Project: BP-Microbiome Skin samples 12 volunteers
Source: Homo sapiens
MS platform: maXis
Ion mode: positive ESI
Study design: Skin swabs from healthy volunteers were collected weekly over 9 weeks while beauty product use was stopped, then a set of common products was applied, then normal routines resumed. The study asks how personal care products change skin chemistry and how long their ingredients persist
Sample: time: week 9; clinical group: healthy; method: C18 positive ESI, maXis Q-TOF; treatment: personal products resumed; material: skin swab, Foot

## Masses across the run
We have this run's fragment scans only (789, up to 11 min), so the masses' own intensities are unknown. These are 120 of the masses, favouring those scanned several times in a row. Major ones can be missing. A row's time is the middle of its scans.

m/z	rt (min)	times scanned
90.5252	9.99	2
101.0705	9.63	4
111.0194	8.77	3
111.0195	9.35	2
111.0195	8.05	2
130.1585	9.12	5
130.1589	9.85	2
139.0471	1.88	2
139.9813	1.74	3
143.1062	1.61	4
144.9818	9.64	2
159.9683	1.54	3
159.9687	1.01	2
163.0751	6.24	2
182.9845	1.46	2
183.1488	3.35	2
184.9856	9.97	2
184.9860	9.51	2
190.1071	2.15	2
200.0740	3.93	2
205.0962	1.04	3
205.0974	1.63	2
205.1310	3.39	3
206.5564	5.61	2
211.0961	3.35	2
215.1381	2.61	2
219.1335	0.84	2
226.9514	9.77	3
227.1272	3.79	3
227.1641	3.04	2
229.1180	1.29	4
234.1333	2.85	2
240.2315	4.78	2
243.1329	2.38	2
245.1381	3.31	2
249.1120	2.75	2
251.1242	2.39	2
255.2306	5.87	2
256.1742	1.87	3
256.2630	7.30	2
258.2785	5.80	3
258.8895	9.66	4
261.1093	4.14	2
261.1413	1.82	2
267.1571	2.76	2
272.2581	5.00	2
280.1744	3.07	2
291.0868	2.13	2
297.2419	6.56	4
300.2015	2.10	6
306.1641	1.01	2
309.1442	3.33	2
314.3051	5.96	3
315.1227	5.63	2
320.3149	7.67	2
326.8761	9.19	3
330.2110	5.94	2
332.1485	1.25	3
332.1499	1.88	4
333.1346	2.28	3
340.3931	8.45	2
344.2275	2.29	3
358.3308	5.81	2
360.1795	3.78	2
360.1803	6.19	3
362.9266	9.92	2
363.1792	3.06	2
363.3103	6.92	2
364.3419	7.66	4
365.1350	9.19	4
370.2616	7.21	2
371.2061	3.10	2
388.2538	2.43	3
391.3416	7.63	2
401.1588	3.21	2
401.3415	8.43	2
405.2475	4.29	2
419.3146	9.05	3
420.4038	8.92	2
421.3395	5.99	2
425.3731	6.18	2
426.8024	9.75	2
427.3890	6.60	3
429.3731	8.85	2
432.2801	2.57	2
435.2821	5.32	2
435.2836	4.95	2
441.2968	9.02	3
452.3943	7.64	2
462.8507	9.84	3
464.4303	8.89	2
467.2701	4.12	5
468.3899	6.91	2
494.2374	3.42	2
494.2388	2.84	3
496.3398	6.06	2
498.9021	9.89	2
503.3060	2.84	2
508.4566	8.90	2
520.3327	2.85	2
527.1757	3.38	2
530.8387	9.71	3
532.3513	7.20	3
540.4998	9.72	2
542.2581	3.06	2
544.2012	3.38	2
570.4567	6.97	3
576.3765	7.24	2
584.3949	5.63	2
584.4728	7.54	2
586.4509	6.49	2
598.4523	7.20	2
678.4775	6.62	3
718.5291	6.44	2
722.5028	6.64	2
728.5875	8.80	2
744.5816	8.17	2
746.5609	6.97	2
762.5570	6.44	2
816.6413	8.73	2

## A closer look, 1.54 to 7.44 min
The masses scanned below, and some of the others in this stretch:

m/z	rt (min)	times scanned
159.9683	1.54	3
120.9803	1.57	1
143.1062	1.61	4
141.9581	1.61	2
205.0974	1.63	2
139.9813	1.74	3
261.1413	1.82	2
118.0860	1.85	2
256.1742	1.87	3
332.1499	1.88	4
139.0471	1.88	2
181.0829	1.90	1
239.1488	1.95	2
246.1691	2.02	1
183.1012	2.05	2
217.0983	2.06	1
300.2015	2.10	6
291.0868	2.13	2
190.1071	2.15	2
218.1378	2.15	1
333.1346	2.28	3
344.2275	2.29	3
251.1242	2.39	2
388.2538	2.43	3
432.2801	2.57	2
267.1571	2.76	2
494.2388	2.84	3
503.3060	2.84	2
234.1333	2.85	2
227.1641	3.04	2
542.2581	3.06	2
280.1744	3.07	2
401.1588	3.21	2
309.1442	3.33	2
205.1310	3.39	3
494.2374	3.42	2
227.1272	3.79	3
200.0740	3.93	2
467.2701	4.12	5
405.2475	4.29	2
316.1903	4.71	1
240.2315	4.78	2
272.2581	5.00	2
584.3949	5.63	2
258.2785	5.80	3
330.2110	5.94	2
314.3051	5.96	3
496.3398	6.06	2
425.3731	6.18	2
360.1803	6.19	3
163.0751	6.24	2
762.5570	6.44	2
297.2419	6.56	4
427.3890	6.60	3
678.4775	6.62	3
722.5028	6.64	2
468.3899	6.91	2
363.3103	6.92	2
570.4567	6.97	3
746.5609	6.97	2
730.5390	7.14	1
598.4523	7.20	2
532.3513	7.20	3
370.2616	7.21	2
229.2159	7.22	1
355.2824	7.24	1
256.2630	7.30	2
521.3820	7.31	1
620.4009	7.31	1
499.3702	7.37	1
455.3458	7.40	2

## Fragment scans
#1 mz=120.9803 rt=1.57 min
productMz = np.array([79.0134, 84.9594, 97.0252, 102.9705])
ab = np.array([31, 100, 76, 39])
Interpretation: Likely inorganic or metal-containing ion. A better scan would help confirm this.

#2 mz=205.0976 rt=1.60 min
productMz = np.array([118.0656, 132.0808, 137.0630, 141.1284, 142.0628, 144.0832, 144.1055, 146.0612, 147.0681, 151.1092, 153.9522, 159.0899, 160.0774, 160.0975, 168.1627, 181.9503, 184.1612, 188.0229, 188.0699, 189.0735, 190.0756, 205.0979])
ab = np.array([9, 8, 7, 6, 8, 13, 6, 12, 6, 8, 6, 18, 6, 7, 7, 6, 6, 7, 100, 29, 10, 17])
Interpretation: [M+H]+ of C11H12N2O2, probably Tryptophan, NC(Cc1c[nH]c2ccccc12)C(=O)O. A better scan would help confirm this.
Peaks:
  118.0656: C8H8N+ loss of C3H5NO2
  132.0808: C9H10N+ loss of C2H3NO2
  146.0612: C9H8NO+ loss of C2H5NO
  188.0699: C11H10NO2+ loss of NH3
  205.0979: C11H13N2O2+ precursor
Chance of each structure for C11H12N2O2 [M+H]+:
  Tryptophan, NC(Cc1c[nH]c2ccccc12)C(=O)O, p=0.87
  not listed, p=0.13

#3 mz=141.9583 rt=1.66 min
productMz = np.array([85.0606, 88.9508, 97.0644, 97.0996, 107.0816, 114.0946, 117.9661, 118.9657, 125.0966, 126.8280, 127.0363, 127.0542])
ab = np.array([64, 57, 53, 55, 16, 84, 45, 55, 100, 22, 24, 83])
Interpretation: Not annotated.

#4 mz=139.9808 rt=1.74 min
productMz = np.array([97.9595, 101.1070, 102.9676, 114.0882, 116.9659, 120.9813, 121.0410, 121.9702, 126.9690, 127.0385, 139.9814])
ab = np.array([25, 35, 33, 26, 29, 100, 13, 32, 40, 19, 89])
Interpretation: Likely inorganic or metal-containing ion. A better scan would help confirm this.

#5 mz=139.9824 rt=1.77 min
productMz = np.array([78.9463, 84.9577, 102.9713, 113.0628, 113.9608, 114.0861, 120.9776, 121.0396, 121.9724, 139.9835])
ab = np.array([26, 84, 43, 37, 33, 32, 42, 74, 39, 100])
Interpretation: Likely inorganic or metal-containing ion. A better scan would help confirm this.

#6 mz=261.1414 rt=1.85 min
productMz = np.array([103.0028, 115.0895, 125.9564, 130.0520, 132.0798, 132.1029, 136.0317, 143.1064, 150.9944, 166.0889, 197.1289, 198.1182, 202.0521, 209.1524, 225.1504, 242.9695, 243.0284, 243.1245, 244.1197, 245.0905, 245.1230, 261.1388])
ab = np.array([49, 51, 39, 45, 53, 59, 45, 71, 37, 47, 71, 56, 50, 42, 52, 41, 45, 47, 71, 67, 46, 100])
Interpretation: Low-mass fragments fit 132.1029 C6H14NO2+.

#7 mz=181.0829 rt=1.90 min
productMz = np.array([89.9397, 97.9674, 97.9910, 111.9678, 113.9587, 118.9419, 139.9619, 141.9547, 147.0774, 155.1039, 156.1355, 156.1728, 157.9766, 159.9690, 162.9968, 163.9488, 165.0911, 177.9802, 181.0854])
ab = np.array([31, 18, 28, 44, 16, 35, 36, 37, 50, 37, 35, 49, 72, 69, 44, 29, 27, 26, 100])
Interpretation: Likely inorganic or metal-containing ion. A better scan would help confirm this.

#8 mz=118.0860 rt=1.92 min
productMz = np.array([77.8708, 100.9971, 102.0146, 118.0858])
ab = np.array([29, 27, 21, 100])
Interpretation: Tentative composition C5H12NO2+.

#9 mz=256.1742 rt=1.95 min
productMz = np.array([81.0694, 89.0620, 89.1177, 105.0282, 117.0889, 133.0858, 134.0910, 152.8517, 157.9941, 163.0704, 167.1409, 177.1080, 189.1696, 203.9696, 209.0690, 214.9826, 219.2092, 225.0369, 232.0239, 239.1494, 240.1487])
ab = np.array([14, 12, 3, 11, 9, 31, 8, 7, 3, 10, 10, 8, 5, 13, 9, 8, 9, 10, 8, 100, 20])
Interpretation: [M+NH4]+ of C10H22O6, probably pentaethylene glycol, OCCOCCOCCOCCOCCO. A better scan would help confirm this.
Peaks:
  81.0694: C6H9+
  133.0858: C6H13O3+
  239.1494: C10H23O6+ loss of NH3
Chance of each structure for C10H22O6 [M+NH4]+:
  pentaethylene glycol, OCCOCCOCCOCCOCCO, p=0.82
  not listed, p=0.18

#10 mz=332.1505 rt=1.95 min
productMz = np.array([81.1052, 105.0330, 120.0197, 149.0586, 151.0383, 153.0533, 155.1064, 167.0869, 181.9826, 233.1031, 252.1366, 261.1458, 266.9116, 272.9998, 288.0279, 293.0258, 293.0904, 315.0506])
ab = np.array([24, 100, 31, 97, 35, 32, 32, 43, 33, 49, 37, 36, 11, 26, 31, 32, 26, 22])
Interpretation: Tentative composition C18H22NO5+. A better scan would help confirm this.
Peaks:
  105.0330: C7H5O+
  149.0586: C9H9O2+
  151.0383: C8H7O3+
  153.0533: C8H9O3+
  155.1064: C9H15O2+
  167.0869: C13H11+
  252.1366: C17H18NO+ loss of CH4O4

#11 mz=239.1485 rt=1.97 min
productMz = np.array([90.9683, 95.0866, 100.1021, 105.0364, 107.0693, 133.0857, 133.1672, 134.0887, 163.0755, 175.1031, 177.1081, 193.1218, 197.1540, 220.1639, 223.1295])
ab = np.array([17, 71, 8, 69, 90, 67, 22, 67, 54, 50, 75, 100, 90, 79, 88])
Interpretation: Appears at about the same time as scan 9, and together they fit one molecule, C10H22O6, as [M+NH4]+ there and [M+H]+ here. From this scan alone: Low-mass fragments fit 107.0693 C4H11O3+, 95.0866 C7H11+.

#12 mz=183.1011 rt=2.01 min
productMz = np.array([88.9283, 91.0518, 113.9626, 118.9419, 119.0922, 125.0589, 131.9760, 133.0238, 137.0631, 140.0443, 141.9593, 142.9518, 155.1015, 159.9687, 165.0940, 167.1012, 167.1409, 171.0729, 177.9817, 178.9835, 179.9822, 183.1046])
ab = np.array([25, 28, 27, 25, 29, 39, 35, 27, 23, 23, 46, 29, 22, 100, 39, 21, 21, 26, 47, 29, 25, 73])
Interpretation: Unassigned.

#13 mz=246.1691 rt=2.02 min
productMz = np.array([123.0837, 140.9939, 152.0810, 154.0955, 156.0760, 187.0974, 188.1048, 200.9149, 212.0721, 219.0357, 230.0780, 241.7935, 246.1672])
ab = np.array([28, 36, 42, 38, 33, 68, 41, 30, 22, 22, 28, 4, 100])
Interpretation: Tentative composition C12H24NO4+. A better scan would help confirm this. Some main peaks are unassigned, so the spectrum may be mixed.

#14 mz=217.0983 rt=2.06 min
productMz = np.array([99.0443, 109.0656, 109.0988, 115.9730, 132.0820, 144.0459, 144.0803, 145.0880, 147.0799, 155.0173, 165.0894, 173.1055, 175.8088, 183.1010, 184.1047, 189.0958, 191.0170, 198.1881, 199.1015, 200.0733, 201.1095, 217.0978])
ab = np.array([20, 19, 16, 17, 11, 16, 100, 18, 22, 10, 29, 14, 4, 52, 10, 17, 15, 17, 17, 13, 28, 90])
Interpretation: Tentative composition C12H13N2O2+.

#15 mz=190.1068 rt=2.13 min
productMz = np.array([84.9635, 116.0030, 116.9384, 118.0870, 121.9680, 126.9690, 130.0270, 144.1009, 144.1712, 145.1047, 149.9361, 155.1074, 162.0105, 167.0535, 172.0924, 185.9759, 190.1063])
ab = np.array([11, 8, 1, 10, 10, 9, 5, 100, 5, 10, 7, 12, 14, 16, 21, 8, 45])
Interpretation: Tentative composition C8H16NO4+. Class: Carboxylic acids and derivatives.
Peaks:
  118.0870: C5H12NO2+ loss of C3H4O2
  144.1009: C7H14NO2+ loss of CH2O2
  190.1063: C8H16NO4+ precursor

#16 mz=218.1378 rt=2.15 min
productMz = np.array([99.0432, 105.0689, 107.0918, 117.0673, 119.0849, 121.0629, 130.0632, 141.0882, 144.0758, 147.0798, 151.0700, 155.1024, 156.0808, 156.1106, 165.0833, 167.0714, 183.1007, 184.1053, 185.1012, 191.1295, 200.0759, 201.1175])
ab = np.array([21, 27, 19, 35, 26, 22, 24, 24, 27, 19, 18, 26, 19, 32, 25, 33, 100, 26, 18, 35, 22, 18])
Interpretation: Tentative composition C10H20NO4+. Some main peaks are unassigned, so the spectrum may be mixed.

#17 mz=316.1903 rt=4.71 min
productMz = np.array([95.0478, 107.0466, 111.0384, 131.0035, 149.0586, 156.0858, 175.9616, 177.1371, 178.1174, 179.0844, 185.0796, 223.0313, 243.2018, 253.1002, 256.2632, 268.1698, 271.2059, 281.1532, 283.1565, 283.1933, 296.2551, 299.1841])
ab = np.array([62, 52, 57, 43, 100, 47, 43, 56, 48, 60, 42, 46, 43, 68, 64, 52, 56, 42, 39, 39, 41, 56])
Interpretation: Tentative composition C19H26NO3+. Some main peaks are unassigned, so the spectrum may be mixed.

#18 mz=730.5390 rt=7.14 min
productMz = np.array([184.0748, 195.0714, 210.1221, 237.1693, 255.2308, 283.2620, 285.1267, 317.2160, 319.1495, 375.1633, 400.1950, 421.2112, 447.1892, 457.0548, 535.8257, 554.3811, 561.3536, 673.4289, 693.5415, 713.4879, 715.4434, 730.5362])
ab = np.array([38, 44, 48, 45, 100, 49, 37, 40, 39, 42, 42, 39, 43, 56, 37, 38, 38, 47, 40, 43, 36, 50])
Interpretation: Tentatively the lipid PC 32:2 (C40H76NO8P, [M+H]+).

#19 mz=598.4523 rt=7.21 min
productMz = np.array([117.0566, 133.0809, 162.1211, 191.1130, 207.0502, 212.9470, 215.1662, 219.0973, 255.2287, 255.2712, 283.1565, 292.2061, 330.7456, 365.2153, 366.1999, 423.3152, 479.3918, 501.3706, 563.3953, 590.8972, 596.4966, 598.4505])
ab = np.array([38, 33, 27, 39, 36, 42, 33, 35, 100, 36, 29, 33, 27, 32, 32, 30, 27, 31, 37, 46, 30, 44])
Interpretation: The ion is C30H64NO10+. A better scan would help confirm this. Some main peaks are unassigned, so the spectrum may be mixed.

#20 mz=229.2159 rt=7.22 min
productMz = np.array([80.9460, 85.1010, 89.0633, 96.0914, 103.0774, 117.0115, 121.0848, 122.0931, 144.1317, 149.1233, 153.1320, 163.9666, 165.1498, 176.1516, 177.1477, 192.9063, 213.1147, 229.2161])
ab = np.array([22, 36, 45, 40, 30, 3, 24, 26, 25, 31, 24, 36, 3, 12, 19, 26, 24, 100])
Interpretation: The ion is C14H29O2+. A better scan would help confirm this. Some main peaks are unassigned, so the spectrum may be mixed.

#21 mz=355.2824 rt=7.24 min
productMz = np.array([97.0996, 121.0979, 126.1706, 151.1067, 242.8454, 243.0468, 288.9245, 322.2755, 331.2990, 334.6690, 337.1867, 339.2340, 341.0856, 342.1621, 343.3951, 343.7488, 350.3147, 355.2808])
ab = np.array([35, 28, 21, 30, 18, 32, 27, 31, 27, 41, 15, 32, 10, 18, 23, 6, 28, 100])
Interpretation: Tentative composition C21H39O4+. A better scan would help confirm this. Some main peaks are unassigned, so the spectrum may be mixed.

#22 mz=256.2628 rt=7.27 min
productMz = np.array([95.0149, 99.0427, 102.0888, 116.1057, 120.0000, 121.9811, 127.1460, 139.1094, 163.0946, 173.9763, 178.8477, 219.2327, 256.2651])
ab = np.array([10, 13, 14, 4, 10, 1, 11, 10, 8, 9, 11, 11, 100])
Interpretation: Tentative composition C16H34NO+. A better scan would help confirm this.

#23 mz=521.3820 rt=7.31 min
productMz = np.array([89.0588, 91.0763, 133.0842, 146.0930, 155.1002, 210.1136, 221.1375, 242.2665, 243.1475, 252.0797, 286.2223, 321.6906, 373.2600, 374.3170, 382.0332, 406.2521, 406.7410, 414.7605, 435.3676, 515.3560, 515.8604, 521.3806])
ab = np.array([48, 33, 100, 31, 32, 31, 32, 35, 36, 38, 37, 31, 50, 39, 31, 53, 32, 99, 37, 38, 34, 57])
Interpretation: Tentative composition C29H54NaO6+. The call may need more than this one scan. Some main peaks are unassigned, so the spectrum may be mixed.

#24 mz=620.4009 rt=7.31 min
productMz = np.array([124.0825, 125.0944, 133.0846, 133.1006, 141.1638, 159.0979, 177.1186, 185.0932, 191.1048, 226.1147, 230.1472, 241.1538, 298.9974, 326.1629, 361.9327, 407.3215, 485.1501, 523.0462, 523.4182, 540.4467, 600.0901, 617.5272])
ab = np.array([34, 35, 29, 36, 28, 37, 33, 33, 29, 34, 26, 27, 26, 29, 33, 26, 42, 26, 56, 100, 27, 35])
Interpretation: Neutral losses: SO3 to 540.4467. Low-mass fragments fit 141.1638 C10H21+.

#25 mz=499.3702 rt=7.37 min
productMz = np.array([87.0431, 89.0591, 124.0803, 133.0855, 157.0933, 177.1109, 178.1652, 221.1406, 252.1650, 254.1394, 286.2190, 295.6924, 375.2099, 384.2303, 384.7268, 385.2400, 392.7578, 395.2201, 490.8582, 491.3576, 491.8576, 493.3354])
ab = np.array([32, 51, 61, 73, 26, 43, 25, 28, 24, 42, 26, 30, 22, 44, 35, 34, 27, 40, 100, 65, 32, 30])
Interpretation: Low-mass fragments fit 89.0591 C4H9O2+, 87.0431 C4H7O2+. Possible markers: 89.0591 (polyethylene glycol unit).

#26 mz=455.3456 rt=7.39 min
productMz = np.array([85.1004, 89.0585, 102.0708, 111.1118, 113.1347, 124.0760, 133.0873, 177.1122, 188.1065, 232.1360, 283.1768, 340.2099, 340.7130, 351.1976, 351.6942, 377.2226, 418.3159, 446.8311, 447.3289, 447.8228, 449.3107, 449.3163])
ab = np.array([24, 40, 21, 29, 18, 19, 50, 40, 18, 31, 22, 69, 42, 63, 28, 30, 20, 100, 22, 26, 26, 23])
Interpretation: Low-mass fragments fit 89.0585 C4H9O2+, 85.1004 C6H13+. Possible markers: 89.0585 (polyethylene glycol unit).

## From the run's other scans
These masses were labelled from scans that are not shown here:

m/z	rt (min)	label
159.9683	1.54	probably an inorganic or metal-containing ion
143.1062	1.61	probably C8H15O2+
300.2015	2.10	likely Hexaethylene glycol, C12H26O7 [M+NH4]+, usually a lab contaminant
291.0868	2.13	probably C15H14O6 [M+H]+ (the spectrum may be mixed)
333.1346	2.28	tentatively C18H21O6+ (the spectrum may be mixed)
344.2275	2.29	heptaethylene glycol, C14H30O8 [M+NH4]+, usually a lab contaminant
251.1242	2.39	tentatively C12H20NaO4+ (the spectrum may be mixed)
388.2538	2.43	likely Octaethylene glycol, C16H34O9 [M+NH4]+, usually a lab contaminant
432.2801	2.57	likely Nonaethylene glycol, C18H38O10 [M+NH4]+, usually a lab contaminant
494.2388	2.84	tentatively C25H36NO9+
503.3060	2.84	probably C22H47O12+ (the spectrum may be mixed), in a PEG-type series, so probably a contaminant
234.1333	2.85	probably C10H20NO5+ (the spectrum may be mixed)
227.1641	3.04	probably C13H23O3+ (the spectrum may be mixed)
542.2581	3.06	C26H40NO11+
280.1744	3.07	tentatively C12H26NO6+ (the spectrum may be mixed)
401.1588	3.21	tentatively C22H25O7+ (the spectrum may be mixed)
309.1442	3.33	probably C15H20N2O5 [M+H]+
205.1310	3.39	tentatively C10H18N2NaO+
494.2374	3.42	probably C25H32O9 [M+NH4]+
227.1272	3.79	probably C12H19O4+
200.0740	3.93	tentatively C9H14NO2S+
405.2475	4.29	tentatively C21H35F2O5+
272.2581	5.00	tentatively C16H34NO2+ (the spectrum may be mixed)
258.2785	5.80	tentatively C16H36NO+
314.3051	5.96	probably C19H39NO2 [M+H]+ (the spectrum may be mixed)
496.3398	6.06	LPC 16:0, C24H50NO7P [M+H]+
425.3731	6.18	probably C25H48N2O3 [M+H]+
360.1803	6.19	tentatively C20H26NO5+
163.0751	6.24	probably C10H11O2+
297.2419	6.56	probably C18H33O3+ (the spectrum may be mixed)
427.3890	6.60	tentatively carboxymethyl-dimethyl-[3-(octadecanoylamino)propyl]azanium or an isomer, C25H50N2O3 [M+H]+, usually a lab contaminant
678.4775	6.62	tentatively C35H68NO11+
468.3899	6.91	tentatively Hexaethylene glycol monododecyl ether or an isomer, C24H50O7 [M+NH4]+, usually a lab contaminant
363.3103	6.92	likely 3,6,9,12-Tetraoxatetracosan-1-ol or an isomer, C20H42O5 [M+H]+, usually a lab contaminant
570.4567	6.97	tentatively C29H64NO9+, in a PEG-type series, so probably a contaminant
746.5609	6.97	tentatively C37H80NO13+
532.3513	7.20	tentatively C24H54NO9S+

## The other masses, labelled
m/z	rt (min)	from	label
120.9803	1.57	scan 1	probably an inorganic or metal-containing ion
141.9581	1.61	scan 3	unknown
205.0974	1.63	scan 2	likely Tryptophan, C11H12N2O2 [M+H]+
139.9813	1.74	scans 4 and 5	probably an inorganic or metal-containing ion
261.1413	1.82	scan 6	unknown
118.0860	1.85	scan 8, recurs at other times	tentatively C5H12NO2+ (perhaps background, or a peak's tail)
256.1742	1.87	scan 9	likely pentaethylene glycol, C10H22O6 [M+NH4]+, usually a lab contaminant
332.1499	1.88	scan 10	tentatively C18H22NO5+
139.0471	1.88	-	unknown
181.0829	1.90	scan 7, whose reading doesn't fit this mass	unknown
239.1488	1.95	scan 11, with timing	probably [M+H]+ of the molecule that gives 256.1742 (likely pentaethylene glycol), usually a lab contaminant
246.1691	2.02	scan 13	tentatively C12H24NO4+ (the spectrum may be mixed)
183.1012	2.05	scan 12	unknown
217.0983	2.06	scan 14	tentatively C12H13N2O2+
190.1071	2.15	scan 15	tentatively C8H16NO4+
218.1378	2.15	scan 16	tentatively C10H20NO4+ (the spectrum may be mixed)
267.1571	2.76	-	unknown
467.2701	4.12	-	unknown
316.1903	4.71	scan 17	tentatively C19H26NO3+ (the spectrum may be mixed)
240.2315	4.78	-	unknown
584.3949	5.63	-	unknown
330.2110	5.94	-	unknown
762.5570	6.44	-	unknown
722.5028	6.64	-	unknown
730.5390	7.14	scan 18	tentatively PC 32:2, C40H76NO8P [M+H]+
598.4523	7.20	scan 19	probably C30H64NO10+ (the spectrum may be mixed)
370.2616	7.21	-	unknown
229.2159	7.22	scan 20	probably C14H29O2+ (the spectrum may be mixed)
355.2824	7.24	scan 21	tentatively C21H39O4+ (the spectrum may be mixed)
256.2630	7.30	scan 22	tentatively C16H34NO+
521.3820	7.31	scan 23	tentatively C29H54NaO6+ (the spectrum may be mixed)
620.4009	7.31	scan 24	unknown
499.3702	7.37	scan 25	unknown
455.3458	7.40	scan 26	unknown

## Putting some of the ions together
- At 1.87 min, 2 masses probably come from one molecule, likely pentaethylene glycol (C10H22O6), usually a lab contaminant: 256.1742 [M+NH4]+ and 239.1488 [M+H]+.